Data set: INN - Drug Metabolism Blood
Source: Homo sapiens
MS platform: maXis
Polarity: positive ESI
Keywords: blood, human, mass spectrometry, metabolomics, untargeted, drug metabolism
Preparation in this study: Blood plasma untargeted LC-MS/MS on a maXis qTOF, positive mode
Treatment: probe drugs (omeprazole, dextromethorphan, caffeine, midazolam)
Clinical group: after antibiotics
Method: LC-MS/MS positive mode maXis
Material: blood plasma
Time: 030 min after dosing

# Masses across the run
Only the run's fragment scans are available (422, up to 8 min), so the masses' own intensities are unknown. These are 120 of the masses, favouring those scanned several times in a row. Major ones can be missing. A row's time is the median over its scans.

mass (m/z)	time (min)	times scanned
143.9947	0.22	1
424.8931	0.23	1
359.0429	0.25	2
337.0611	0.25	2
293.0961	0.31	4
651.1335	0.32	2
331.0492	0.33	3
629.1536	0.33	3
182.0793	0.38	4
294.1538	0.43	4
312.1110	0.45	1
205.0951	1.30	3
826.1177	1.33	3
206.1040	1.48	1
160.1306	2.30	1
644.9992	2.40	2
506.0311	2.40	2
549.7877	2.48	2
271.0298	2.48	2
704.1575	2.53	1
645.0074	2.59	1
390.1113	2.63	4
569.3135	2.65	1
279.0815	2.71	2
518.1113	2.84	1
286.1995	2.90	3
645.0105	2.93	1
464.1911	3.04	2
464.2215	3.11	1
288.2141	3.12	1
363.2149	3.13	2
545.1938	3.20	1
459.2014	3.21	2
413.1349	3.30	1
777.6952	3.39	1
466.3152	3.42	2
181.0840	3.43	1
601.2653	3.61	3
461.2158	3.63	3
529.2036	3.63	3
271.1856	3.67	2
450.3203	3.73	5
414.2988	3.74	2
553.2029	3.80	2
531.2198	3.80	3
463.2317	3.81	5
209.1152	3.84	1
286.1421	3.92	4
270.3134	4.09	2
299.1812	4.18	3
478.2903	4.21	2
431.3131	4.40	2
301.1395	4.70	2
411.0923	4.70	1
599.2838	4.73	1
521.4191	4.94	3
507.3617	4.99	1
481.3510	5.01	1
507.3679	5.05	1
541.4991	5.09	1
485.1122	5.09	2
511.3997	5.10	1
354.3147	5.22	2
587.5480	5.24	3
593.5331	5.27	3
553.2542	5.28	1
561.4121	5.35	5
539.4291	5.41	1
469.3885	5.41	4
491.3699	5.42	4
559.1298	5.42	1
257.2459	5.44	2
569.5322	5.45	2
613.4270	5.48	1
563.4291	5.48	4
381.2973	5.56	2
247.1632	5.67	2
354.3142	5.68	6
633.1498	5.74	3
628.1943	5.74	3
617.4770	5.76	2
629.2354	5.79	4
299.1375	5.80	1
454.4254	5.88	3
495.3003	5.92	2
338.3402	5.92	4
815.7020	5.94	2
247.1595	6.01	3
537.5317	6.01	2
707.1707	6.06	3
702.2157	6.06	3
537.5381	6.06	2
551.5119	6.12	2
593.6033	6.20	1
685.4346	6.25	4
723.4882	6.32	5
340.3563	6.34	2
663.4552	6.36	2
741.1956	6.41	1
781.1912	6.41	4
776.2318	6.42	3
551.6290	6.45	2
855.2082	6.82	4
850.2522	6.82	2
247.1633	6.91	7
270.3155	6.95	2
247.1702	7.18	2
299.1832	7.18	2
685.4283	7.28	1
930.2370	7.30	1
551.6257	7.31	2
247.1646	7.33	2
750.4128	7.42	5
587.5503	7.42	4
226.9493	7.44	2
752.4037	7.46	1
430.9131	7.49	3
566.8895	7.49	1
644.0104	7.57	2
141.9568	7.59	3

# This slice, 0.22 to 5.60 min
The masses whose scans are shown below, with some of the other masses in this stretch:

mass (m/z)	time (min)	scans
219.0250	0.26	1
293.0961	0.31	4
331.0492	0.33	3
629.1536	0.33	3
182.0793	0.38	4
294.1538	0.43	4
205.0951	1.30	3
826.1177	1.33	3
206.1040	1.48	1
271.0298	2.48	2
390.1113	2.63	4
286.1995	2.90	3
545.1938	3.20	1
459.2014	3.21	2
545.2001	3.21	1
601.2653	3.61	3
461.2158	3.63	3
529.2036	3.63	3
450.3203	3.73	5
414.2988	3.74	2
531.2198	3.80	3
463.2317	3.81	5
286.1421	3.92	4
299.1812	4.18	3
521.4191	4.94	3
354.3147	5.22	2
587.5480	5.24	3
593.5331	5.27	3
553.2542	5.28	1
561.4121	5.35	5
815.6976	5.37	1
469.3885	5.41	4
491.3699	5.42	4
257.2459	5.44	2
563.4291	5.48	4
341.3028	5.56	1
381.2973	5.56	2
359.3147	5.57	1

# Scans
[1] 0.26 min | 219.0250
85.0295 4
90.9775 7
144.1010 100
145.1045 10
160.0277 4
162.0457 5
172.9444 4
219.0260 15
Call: Reads as inorganic or metal-containing ion. A better scan would help confirm this. (p = 0.73)

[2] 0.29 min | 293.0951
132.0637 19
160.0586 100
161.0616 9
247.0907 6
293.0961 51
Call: Likely EDTA, O=C(O)CN(CCN(CC(=O)O)CC(=O)O)CC(=O)O (C10H16N2O8, [M+H]+). (p = 0.88). Class: Carboxylic acids and derivatives. A better scan would help confirm this.
Annotated peaks:
132.0637: C5H10NO3+
160.0586: C6H10NO4+ (piece *CCN(CC(=O)O)CC(=O)O)
247.0907: C9H15N2O6+ (CH2O2 lost)
293.0961: C10H17N2O8+ (precursor)
Ranked candidates for C10H16N2O8 [M+H]+:
EDTA, O=C(O)CN(CCN(CC(=O)O)CC(=O)O)CC(=O)O 88%
something else 12%

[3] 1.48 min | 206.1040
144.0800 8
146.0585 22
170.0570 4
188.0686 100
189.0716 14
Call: Unknown.

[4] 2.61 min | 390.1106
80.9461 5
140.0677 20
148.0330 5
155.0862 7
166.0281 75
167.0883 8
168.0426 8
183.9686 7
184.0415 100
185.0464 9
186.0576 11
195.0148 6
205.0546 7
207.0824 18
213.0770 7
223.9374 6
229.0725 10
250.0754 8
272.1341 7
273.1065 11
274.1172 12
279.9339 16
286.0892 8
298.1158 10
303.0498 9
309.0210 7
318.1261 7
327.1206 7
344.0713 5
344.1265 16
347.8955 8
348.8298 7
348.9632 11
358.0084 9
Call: [M+H]+ of C18H19N3O5S: cefprozil, CC=CC1=C(C(=O)O)N2C(=O)C(NC(=O)C(N)c3ccc(O)cc3)C2SC1, or an isomer much like it. (p = 0.97). Class: Lactams.
Annotated peaks:
155.0862: C12H11+
167.0883: C10H15S+
186.0576: C8H12NO2S+
205.0546: C8H13O4S+
273.1065: C15H17N2OS+
274.1172: C14H16N3O3+
286.0892: C16H16NO2S+
298.1158: C16H16N3O3+ (C2H4O2S lost)
318.1261: C16H20N3O2S+ (C2O3 lost)
344.0713: C16H14N3O4S+ (C2H6O lost)
344.1265: C17H18N3O5+ (CH2S lost)

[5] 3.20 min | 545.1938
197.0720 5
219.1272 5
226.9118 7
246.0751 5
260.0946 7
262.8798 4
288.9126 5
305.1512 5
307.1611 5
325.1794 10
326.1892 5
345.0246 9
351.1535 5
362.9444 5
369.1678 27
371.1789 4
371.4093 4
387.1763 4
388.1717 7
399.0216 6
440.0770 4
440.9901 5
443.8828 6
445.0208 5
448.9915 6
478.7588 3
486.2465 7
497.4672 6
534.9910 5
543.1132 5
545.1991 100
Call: Tentative composition C26H34NaO11+. A better scan would help confirm this.

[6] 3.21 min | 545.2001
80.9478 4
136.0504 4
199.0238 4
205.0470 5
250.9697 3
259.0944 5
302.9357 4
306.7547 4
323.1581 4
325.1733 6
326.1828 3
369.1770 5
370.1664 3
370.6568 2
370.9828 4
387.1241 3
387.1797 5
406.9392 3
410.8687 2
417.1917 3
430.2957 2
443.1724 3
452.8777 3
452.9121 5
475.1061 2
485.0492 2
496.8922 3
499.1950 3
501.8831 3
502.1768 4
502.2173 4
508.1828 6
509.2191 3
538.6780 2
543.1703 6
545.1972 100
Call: Tentative composition C26H34NaO11+.

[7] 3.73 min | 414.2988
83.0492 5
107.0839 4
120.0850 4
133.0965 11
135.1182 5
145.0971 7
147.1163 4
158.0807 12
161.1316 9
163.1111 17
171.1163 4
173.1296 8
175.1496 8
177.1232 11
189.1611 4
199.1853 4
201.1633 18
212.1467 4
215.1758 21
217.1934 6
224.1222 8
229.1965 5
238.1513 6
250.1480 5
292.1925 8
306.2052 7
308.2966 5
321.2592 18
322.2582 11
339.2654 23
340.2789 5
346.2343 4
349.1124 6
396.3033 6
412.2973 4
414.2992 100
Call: Composition C26H40NO3+; not identified further. (p = 0.92). Class: Steroids and steroid derivatives. May be an in-source fragment.
Annotated peaks:
83.0492: C5H7O+
107.0839: C8H11+
135.1182: C10H15+
147.1163: C11H15+
158.0807: C7H12NO3+
161.1316: C12H17+
163.1111: C11H15O+
171.1163: C13H15+
175.1496: C13H19+
201.1633: C15H21+
217.1934: C16H25+
229.1965: C17H25+
292.1925: C17H26NO3+
306.2052: C18H28NO3+
321.2592: C24H33+ (C2H7NO3 lost)
339.2654: C24H35O+ (C2H5NO2 lost)
346.2343: C21H32NO3+ (C5H8 lost)

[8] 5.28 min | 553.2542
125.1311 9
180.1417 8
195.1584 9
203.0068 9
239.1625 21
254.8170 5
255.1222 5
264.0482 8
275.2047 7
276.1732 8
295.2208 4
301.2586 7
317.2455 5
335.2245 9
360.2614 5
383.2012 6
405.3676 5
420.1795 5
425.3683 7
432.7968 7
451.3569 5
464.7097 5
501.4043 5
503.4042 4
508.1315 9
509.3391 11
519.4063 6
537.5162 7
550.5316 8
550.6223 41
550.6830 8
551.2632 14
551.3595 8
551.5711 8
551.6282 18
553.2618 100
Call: Small ions: 125.1311 C9H17+.

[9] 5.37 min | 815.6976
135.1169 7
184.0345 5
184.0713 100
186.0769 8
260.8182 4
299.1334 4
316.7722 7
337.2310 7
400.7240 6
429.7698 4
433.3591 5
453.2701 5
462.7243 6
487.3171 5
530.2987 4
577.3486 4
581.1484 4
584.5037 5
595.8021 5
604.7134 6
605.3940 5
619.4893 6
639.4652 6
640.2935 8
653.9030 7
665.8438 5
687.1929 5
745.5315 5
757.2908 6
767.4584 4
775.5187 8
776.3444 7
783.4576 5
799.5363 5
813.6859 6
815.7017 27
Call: Lipid: SM 42:1;O2 (C47H95N2O6P, [M+H]+). Only the total of carbons and double bonds is known.
Annotated peaks:
135.1169: C10H15+
184.0713: C5H15NO4P+
815.7017: C47H96N2O6P+ (precursor)

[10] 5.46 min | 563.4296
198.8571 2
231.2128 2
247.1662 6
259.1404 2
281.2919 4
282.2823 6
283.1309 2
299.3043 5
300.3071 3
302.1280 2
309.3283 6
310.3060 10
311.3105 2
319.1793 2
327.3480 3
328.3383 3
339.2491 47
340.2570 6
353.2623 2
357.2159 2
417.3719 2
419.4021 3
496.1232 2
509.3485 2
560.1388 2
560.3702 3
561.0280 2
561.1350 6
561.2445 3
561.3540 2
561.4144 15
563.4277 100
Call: C32H60NaO6+; most likely C32H60O6 as [M+Na]+. No structure assigned. A better scan would help confirm this. (p = 0.71).
Annotated peaks:
231.2128: C17H27+
247.1662: C14H24NaO2+
353.2623: C19H38NaO4+
563.4277: C32H60NaO6+ (precursor)

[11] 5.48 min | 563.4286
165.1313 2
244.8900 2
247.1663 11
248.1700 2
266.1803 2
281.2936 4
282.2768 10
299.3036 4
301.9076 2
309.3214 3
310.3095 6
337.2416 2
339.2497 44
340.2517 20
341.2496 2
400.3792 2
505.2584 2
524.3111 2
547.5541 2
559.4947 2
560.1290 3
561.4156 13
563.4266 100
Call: C32H60NaO6+; most likely C32H60O6 as [M+Na]+. No structure assigned. A better scan would help confirm this. (p = 0.72).
Annotated peaks:
247.1663: C14H24NaO2+
563.4266: C32H60NaO6+ (precursor)

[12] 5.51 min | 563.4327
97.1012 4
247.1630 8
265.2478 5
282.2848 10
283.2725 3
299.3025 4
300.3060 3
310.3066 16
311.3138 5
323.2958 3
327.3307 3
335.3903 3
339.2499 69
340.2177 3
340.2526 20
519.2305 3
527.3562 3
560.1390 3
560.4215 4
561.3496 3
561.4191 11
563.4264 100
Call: C32H60NaO6+; most likely C32H60O6 as [M+Na]+. No structure assigned. A better scan would help confirm this. (p = 0.70).
Annotated peaks:
97.1012: C7H13+
265.2478: C16H34NaO+
563.4264: C32H60NaO6+ (precursor)

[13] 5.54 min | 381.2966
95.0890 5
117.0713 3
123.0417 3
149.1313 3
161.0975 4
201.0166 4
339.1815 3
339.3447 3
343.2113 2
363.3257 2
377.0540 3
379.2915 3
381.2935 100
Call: Composition C21H42NaO4+; not identified further. This ion alone may not settle the call.

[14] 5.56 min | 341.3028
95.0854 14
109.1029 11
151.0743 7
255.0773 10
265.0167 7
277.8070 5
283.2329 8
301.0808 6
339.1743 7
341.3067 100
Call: Composition C21H41O3+; not identified further. A better scan would help confirm this.

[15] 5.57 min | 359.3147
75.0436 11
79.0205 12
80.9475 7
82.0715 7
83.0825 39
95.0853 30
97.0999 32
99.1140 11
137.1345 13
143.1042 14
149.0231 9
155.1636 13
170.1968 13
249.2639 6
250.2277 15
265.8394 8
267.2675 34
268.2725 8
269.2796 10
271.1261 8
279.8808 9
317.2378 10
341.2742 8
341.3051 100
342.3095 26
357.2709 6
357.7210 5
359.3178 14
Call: C21H43O4+; most likely C21H42O4 as [M+H]+. No structure assigned. (p = 0.94).
Annotated peaks:
75.0436: C3H7O2+
95.0853: C7H11+
97.0999: C7H13+
267.2675: C18H35O+ (C3H8O3 lost)
341.3051: C21H41O3+ (H2O lost)
359.3178: C21H43O4+ (precursor)

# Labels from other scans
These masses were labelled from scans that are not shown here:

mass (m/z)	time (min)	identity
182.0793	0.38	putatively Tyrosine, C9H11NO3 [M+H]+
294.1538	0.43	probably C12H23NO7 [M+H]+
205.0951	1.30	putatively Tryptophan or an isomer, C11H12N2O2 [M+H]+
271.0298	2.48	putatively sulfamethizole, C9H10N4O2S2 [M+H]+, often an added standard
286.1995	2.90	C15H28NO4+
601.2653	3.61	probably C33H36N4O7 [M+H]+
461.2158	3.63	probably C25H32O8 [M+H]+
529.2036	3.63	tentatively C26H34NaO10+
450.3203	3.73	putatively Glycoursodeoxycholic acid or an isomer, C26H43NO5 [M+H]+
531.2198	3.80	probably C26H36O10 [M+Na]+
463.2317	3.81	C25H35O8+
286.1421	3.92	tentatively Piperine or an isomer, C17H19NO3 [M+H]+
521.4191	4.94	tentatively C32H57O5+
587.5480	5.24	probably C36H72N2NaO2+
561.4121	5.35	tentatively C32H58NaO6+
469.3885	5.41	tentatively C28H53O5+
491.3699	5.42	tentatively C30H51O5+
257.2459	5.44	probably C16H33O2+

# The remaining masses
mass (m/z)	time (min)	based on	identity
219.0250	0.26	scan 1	probably an inorganic or metal-containing ion
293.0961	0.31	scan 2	likely EDTA, C10H16N2O8 [M+H]+, usually a lab contaminant
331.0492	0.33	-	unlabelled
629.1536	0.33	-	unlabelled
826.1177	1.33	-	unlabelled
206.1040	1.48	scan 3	unlabelled
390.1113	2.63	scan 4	cefprozil or an isomer, C18H19N3O5S [M+H]+
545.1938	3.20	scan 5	tentatively C26H34NaO11+
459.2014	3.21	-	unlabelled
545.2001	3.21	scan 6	tentatively C26H34NaO11+
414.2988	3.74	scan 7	C26H40NO3+
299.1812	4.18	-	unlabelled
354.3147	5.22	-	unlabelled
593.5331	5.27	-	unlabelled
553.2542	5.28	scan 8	unlabelled
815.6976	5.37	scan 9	SM 42:1;O2, C47H95N2O6P [M+H]+
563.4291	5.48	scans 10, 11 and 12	probably C32H60O6 [M+Na]+
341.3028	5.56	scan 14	probably C21H41O3+
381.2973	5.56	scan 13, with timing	probably [M+Na]+ of the molecule that gives 359.3147 (C21H42O4)
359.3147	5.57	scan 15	probably C21H42O4 [M+H]+

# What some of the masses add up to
- At 5.57 min, 2 masses probably come from one molecule, C21H42O4: 359.3147 [M+H]+ and 381.2973 [M+Na]+.